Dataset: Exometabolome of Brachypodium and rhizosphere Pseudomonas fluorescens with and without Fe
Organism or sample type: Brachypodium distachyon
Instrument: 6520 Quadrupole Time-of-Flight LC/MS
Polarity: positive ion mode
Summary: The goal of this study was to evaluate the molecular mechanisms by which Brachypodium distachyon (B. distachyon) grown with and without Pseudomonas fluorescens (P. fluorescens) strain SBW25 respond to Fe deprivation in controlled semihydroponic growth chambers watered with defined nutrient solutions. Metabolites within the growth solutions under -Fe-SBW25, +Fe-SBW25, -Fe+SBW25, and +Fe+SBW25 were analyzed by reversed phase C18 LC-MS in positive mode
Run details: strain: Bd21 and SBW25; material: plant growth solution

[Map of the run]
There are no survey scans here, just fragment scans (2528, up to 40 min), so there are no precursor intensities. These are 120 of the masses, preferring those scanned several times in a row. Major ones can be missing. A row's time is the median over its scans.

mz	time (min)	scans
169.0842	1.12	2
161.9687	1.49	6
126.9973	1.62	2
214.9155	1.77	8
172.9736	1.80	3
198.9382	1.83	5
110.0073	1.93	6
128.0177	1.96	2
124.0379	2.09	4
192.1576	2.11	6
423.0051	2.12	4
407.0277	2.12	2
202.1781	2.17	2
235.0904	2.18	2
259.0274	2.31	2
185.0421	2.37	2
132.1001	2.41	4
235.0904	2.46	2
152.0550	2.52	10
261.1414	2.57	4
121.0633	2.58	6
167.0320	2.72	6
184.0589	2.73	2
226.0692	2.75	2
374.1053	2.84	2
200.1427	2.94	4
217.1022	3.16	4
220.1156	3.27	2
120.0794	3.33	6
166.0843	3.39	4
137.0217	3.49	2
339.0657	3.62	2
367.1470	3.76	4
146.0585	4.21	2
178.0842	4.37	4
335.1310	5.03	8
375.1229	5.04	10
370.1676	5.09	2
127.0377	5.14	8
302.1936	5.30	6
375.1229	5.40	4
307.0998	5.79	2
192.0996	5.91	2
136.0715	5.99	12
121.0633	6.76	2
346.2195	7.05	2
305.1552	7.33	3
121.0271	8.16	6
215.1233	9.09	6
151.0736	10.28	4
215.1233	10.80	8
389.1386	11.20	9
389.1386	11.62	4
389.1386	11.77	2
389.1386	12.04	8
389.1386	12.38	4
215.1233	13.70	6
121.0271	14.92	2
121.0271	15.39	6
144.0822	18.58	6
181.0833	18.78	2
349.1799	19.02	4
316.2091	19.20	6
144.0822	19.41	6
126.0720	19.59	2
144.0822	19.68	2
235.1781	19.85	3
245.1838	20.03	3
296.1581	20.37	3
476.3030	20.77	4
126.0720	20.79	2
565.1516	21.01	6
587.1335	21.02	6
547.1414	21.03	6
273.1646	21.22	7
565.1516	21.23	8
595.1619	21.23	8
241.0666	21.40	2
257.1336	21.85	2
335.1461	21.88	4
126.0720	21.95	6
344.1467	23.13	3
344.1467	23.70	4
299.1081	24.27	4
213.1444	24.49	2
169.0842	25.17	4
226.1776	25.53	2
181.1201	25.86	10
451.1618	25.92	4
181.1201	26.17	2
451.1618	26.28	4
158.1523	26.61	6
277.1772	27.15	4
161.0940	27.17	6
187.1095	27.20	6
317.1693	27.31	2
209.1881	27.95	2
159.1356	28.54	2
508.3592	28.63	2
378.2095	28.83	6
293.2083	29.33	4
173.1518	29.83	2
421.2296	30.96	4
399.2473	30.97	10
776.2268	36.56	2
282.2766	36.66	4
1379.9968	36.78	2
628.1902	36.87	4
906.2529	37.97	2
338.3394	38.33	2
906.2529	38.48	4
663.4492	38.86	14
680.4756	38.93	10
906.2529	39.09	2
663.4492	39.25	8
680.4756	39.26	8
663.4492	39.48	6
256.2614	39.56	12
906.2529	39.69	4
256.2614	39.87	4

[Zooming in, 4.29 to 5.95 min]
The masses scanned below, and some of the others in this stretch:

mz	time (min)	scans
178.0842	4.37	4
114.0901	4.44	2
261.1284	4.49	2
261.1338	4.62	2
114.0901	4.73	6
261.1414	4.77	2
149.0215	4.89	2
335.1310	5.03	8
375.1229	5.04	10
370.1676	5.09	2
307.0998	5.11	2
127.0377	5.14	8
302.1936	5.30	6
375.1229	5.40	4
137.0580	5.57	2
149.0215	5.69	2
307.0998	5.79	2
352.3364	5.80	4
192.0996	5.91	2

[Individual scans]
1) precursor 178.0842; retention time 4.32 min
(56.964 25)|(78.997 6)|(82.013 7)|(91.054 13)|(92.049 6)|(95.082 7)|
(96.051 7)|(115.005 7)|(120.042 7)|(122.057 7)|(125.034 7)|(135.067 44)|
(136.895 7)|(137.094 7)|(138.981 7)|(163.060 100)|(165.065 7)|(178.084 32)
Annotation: Best ion formula, uncertain: C10H12NO2+. Much of the strong signal is not assigned to this ion.

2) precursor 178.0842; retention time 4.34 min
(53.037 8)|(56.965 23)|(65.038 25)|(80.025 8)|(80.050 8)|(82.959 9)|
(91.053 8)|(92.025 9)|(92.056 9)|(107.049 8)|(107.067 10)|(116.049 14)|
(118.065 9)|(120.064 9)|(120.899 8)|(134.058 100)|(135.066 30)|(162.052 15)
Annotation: Ion C10H12NO2+, likely [M+H]+ of C10H11NO2; structure open. Estimated probability 0.79.
Fragment ions:
53.037: C4H5+
65.038: C5H5+
91.053: C7H7+
116.049: C8H6N+
118.065: C8H8N+
134.058: C8H8NO+
135.066: C8H9NO+•
Possible structures for C10H11NO2 [M+H]+ (probability):
6-methoxy-3,4-dihydroisoquinolin-7-ol, COc1cc2c(cc1O)C=NCC2 0.13
4,5-dimethyl-1,4-benzoxazin-3-one, Cc1cccc2c1N(C)C(=O)CO2 0.04
other 0.83

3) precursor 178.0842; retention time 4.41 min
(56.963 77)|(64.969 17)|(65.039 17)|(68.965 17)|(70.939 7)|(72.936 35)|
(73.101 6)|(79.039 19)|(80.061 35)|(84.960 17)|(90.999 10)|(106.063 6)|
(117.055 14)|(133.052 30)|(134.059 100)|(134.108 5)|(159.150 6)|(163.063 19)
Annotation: Best ion formula, uncertain: C10H12NO2+. This scan alone may not settle the call. Much of the strong signal is not assigned to this ion.

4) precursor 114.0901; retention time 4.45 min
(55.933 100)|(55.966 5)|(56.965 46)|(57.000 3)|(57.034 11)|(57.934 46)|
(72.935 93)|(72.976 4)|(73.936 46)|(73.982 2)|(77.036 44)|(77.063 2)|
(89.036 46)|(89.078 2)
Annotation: Reads as inorganic or metal-containing ion. Estimated probability 0.80.

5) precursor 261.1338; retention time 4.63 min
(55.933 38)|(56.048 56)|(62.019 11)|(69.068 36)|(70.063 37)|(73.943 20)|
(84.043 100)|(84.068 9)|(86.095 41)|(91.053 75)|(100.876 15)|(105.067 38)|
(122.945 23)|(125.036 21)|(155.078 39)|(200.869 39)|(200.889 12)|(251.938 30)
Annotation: Best ion formula, uncertain: C16H18N2Na+. Much of the strong signal is not assigned to this ion.

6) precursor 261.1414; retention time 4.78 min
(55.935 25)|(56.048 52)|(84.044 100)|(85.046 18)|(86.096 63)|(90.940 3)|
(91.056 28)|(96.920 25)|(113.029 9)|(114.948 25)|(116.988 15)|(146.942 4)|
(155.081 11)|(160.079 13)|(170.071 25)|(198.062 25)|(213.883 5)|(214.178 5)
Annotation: Tentatively gamma-Glutamylleucine, CC(C)CC(NC(=O)CCC(N)C(=O)O)C(=O)O or a related isomer (C11H20N2O5, [M+H]+). Estimated probability 0.57.
Fragment ions:
56.048: C3H6N+
84.044: C4H6NO+
86.096: C5H12N+
155.081: C7H11N2O2+

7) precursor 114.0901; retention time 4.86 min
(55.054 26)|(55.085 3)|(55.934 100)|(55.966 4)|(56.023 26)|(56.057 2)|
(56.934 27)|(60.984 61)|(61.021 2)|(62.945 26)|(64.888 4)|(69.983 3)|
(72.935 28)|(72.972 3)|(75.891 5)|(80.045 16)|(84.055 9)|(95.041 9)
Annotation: Best ion formula, uncertain: C6H12NO+. Much of the strong signal is not assigned to this ion.

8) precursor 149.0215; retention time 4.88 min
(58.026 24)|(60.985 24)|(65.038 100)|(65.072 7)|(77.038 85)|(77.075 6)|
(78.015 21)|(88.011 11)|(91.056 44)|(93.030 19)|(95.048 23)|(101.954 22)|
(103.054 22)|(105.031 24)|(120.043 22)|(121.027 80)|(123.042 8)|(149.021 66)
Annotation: Best ion formula, uncertain: C8H5O3+. Estimated probability 0.75.
Fragment ions:
65.038: C5H5+
77.038: C6H5+
121.027: C7H5O2+
149.021: C8H5O3+ (precursor)

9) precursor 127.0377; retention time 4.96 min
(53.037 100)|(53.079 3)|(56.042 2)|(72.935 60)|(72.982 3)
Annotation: Composition C6H7O3+; not identified further. Estimated probability 0.95.
Fragment ions:
53.037: C4H5+

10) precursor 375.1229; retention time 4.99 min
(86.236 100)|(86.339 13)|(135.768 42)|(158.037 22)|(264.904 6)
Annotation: Best ion formula, uncertain: C14H24NaO10+. This scan alone may not settle the call. Much of the strong signal is not assigned to this ion.

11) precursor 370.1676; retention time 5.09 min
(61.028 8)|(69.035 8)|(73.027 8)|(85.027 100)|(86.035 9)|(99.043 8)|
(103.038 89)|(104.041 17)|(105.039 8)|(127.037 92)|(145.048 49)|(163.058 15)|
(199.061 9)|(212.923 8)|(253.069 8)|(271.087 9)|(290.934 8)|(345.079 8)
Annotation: Ion C14H28NO10+, likely [M+NH4]+ of C14H24O10; structure open. Estimated probability 0.95.
Fragment ions:
61.028: C2H5O2+
73.027: C3H5O2+
85.027: C4H5O2+
99.043: C5H7O2+
103.038: C4H7O3+
127.037: C6H7O3+
145.048: C6H9O4+
163.058: C6H11O5+
253.069: C12H13O6+
Possible structures for C14H24O10 [M+NH4]+ (probability):
CCOC1OC(COC(=O)CC(C)(O)CC(=O)O)C(O)C(O)C1O 0.23
CCOC1OC(CO)C(OC(=O)CC(C)(O)CC(=O)O)C(O)C1O 0.07
other 0.70

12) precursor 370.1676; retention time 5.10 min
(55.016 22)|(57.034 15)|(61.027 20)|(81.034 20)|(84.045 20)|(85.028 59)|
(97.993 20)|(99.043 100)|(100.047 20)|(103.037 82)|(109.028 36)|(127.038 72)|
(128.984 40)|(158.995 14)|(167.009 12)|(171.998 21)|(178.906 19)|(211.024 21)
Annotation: Composition C14H28NO10+; not identified further. This scan alone may not settle the call. Estimated probability 0.96.
Fragment ions:
61.027: C2H5O2+
85.028: C4H5O2+
99.043: C5H7O2+
109.028: C6H5O2+
127.038: C6H7O3+
171.998: C6H4O6+•

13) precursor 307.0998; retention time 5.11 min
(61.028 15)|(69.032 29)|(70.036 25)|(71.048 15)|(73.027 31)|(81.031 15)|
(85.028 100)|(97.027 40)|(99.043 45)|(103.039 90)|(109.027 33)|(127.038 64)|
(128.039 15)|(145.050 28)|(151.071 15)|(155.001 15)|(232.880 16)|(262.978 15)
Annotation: Composition C12H19O9+; not identified further. Estimated probability 1.00.
Fragment ions:
61.028: C2H5O2+
69.032: C4H5O+
71.048: C4H7O+
73.027: C3H5O2+
85.028: C4H5O2+
97.027: C5H5O2+
99.043: C5H7O2+
103.039: C4H7O3+
109.027: C6H5O2+
127.038: C6H7O3+

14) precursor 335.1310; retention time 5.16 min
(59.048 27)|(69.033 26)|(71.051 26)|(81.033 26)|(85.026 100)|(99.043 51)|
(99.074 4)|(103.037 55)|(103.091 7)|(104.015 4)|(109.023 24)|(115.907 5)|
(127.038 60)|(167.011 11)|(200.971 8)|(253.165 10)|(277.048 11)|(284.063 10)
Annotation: Best ion formula, uncertain: C14H23O9+. This scan alone may not settle the call. Much of the strong signal is not assigned to this ion.

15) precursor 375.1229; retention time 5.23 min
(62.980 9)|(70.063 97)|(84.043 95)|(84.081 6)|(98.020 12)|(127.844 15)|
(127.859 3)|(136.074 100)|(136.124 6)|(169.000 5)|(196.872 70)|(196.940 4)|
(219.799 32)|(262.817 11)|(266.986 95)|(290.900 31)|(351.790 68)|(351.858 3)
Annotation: Appears at about the same time as scan 11, and the two masses fit one molecule, C14H24O10, as [M+NH4]+ there and [M+Na]+ here. From this scan alone: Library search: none. No confident formula. Fragments with one fitting formula: 84.081 C5H10N+, 84.043 C4H6NO+. Commonly read as 84.043 (glutamate or glutamine fragment), though other structures fit.

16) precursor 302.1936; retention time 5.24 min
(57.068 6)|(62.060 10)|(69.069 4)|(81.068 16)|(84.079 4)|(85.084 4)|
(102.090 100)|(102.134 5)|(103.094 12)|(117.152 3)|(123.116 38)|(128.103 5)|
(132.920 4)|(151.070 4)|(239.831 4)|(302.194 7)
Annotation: Ion C15H28NO5+, likely [M+H]+ of C15H27NO5; structure open. This scan alone may not settle the call. Estimated probability 0.77.
Fragment ions:
57.068: C4H9+
62.060: C2H8NO+
69.069: C5H9+
102.090: C5H12NO+
123.116: C9H15+
302.194: C15H28NO5+ (precursor)
Possible structures for C15H27NO5 [M+H]+ (probability):
CC1(C)CC(OC(=O)CCC(=O)O)CC(C)(C)N1CCO 0.16
other 0.84

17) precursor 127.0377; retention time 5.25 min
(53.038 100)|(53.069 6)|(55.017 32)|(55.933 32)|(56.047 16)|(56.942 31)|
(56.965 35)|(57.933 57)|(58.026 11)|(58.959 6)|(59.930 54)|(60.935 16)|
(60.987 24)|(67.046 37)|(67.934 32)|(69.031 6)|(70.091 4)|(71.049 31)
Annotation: Best ion formula, uncertain: C6H7O3+. Much of the strong signal is not assigned to this ion.

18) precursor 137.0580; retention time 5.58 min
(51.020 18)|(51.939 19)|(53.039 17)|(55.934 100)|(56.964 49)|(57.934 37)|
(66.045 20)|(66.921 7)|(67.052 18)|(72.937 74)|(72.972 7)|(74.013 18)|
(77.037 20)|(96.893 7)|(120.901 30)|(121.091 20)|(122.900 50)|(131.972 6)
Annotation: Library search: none. No confident formula. Precursor loses C2H4O2 to 77.037. Fragments with one fitting formula: 77.037 C6H5+, 53.039 C4H5+.

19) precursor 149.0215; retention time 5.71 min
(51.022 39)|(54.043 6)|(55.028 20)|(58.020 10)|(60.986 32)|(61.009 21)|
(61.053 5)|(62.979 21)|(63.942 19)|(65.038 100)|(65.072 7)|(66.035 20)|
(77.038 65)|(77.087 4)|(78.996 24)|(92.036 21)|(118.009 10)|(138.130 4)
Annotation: Best ion formula, uncertain: C8H5O3+. This scan alone may not settle the call. Estimated probability 0.70.
Fragment ions:
51.022: C4H3+
65.038: C5H5+
77.038: C6H5+

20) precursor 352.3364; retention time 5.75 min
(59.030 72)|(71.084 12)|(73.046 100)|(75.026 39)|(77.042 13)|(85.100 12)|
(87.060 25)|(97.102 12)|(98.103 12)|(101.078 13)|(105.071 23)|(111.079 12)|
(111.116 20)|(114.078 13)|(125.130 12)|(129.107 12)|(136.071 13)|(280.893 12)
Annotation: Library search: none. No confident formula. Fragments with one fitting formula: 111.116 C8H15+, 85.100 C6H13+.

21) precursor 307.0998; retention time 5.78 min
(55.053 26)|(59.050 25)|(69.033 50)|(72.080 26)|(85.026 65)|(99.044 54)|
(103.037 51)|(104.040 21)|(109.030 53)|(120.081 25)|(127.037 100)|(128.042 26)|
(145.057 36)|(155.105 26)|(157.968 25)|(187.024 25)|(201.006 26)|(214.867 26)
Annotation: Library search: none. No confident formula. Precursor loses C6H12O6 to 127.037. Fragments with one fitting formula: 103.037 C4H7O3+, 99.044 C5H7O2+, 72.080 C4H10N+, 69.033 C4H5O+, 55.053 C4H7+.

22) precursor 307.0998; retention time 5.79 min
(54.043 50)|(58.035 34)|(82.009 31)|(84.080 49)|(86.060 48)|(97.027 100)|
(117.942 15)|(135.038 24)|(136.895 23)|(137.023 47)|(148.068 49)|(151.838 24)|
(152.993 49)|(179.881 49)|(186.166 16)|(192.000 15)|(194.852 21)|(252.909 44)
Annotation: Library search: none. No confident formula. Fragments with one fitting formula: 86.060 C4H8NO+, 84.080 C5H10N+. Commonly read as 84.080 (lysine or pipecolate immonium), though other structures fit.

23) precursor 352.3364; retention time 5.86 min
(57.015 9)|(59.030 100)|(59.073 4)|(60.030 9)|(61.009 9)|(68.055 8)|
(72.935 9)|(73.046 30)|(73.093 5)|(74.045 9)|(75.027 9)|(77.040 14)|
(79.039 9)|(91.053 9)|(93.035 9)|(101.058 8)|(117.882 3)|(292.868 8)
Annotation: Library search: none. No confident formula. Fragments with one fitting formula: 91.053 C7H7+, 79.039 C2H7O3+.

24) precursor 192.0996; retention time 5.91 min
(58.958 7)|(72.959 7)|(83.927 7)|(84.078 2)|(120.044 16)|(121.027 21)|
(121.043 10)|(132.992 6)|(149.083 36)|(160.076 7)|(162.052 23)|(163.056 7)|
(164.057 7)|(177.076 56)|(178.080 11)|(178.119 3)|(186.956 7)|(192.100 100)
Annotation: Composition C11H14NO2+; not identified further. This scan alone may not settle the call. Estimated probability 0.90.
Fragment ions:
120.044: C7H6NO+
121.027: C7H5O2+
149.083: C9H11NO+•
177.076: C10H11NO2+•
192.100: C11H14NO2+ (precursor)

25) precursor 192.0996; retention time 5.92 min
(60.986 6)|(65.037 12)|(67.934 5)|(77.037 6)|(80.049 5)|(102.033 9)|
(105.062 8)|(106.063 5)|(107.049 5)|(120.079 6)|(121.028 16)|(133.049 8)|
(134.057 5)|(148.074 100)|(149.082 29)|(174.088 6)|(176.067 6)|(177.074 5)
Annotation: Best ion formula, uncertain: C11H14NO2+. Estimated probability 0.88.
Fragment ions:
65.037: C5H5+
77.037: C6H5+
80.049: C5H6N+
102.033: C7H4N+
107.049: C7H7O+
120.079: C8H10N+
121.028: C7H5O2+
148.074: C9H10NO+
149.082: C9H11NO+•

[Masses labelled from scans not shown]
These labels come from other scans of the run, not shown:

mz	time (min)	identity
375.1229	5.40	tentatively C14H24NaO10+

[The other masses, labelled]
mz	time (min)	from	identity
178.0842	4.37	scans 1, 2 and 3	probably C10H11NO2 [M+H]+
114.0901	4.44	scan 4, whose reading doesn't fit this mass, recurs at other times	not assigned (perhaps background, or a peak's tail)
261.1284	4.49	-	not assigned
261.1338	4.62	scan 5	tentatively C16H18N2Na+ (the spectrum may be mixed)
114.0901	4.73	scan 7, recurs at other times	tentatively C6H12NO+ (the spectrum may be mixed) (perhaps background, or a peak's tail)
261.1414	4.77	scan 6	tentatively gamma-Glutamylleucine or an isomer, C11H20N2O5 [M+H]+
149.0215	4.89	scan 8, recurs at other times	tentatively C8H5O3+ (perhaps background, or a peak's tail)
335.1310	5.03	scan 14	tentatively C14H23O9+ (the spectrum may be mixed)
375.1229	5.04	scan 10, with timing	probably [M+Na]+ of the molecule that gives 370.1676 (C14H24O10)
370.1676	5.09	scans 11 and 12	probably C14H24O10 [M+NH4]+
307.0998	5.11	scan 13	C12H19O9+
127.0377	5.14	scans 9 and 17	C6H7O3+
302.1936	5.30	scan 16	probably C15H27NO5 [M+H]+
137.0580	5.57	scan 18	not assigned
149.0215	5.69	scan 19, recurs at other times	tentatively C8H5O3+ (perhaps background, or a peak's tail)
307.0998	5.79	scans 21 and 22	not assigned
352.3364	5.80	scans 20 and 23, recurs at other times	not assigned (perhaps background, or a peak's tail)
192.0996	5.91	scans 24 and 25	probably C11H14NO2+

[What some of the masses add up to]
- At 5.09 min, 2 masses probably come from one molecule, C14H24O10: 370.1676 [M+NH4]+ and 375.1229 [M+Na]+.